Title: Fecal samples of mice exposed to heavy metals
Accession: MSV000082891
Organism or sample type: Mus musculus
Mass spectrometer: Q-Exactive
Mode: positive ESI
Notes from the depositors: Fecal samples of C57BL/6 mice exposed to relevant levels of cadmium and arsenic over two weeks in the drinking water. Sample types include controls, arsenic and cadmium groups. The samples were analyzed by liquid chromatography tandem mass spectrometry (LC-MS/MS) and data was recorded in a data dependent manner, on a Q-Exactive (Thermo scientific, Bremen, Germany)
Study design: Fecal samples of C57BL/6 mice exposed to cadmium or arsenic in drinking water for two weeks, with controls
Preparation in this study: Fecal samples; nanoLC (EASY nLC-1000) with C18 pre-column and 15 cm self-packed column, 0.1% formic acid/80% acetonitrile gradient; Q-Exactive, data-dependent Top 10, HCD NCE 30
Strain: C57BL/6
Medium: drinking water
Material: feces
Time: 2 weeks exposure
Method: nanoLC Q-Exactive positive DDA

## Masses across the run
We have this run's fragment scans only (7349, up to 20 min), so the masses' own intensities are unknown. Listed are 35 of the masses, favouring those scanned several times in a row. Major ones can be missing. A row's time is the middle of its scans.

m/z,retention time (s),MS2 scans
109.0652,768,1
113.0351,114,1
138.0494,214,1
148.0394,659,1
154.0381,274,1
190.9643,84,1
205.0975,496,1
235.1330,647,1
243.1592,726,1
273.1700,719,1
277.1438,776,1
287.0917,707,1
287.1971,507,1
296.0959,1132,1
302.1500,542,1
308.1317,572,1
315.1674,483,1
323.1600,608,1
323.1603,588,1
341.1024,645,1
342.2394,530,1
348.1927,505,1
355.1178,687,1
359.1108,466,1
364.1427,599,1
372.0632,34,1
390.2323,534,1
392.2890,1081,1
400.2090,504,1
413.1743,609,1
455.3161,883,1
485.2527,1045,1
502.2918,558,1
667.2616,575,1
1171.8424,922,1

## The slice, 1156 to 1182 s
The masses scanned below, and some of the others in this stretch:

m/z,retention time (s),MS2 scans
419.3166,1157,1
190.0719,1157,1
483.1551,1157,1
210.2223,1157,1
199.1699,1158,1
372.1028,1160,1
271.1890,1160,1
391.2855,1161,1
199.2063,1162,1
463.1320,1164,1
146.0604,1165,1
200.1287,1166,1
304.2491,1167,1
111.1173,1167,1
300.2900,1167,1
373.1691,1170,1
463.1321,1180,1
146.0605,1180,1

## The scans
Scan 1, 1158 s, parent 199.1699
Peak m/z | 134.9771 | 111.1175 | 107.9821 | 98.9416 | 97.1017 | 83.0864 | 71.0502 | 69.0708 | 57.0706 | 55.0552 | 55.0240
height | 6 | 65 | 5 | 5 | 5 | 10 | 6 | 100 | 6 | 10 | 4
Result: Ion formula C12H23O2+; adduct and structure open. Confidence 1.00.
Assigned peaks:
  55.0552 C4H7+
  57.0706 C4H9+
  69.0708 C5H9+
  71.0502 C4H7O+
  83.0864 C6H11+
  97.1017 C7H13+
  111.1175 C8H15+ (C4H8O2 lost)

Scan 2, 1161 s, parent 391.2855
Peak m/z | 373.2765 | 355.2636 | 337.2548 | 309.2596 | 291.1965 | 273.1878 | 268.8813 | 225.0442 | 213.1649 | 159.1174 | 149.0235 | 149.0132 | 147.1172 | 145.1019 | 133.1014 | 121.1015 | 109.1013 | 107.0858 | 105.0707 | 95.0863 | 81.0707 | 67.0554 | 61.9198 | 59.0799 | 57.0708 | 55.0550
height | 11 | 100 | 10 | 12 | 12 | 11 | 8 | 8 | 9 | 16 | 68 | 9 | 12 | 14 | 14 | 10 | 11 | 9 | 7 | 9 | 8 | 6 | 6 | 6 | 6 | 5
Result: Ion formula C24H39O4+; adduct and structure open. Confidence 0.99.
Assigned peaks:
  55.0550 C4H7+
  57.0708 C4H9+
  67.0554 C5H7+
  81.0707 C6H9+
  95.0863 C7H11+
  105.0707 C8H9+
  107.0858 C8H11+
  109.1013 C8H13+
  121.1015 C9H13+
  133.1014 C10H13+
  145.1019 C11H13+
  147.1172 C11H15+
  149.0235 C8H5O3+
  159.1174 C12H15+
  213.1649 C16H21+
  291.1965 C18H27O3+
  309.2596 C23H33+
  337.2548 C24H33O+ (3 H2O lost)
  355.2636 C24H35O2+ (2 H2O lost)
  373.2765 C24H37O3+ (H2O lost)

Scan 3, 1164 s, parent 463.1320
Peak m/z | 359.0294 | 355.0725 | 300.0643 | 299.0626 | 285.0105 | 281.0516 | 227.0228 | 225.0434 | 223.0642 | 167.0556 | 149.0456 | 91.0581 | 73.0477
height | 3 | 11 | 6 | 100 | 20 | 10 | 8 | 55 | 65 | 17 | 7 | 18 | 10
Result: C23H25F3N2O5S, [M+H-2H2O]+, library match (level 2). SMILES CC1CN(c2ccc(OC(F)(F)F)cc2)CC(C)N1S(=O)(=O)c1cccc2c1CC(C(=O)O)C2.
Assigned peaks:
  91.0581 C4H11S+

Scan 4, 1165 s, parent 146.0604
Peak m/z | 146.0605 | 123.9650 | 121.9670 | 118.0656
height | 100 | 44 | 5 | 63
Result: Ion formula C9H8NO+; adduct and structure open. Confidence 1.00.
Assigned peaks:
  118.0656 C8H8N+ (CO lost)
  146.0605 C9H8NO+ (precursor)

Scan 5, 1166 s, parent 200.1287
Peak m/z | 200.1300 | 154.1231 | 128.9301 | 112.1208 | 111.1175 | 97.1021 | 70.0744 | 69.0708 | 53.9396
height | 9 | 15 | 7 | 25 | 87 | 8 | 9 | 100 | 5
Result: Ion formula C10H18NO3+; adduct and structure open. Confidence 1.00.
Assigned peaks:
  69.0708 C5H9+
  97.1021 C7H13+
  111.1175 C8H15+ (C2H3NO3 lost)
  154.1231 C9H16NO+ (CH2O2 lost)
  200.1300 C10H18NO3+ (precursor)

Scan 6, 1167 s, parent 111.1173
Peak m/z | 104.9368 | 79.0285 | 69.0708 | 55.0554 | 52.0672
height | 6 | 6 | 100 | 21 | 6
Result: Ion formula C8H15+; adduct and structure open. Confidence 1.00.
Assigned peaks:
  55.0554 C4H7+ (C4H8 lost)
  69.0708 C5H9+ (C3H6 lost)

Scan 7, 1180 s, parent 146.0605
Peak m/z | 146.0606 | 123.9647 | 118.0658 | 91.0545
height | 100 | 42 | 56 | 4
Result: Ion formula C9H8NO+; adduct and structure open. Confidence 1.00.
Assigned peaks:
  91.0545 C7H7+ (C2HNO lost)
  118.0658 C8H8N+ (CO lost)
  146.0606 C9H8NO+ (precursor)

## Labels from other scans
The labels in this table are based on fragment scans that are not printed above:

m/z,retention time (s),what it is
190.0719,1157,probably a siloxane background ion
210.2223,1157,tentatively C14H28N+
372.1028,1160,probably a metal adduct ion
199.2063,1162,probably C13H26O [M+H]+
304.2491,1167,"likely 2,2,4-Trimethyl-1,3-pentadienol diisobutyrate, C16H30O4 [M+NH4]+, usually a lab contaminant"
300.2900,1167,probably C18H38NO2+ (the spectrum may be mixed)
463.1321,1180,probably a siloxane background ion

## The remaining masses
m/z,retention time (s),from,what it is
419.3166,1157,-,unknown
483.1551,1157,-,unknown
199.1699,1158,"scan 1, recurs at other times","C12H23O2+ (perhaps background, or a peak's tail)"
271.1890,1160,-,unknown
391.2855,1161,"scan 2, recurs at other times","C24H39O4+ (perhaps background, or a peak's tail)"
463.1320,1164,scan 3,"putatively CC1CN(c2ccc(OC(F)(F)F)cc2)CC(C)N1S(=O)(=O)c1cccc2c1CC(C(=O)O)C2, C23H25F3N2O5S [M+H-2H2O]+"
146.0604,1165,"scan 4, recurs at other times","C9H8NO+ (perhaps background, or a peak's tail)"
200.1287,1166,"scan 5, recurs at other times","C10H18NO3+ (perhaps background, or a peak's tail)"
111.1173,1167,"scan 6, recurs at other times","C8H15+ (perhaps background, or a peak's tail)"
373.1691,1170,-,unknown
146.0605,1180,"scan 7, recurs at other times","C9H8NO+ (perhaps background, or a peak's tail)"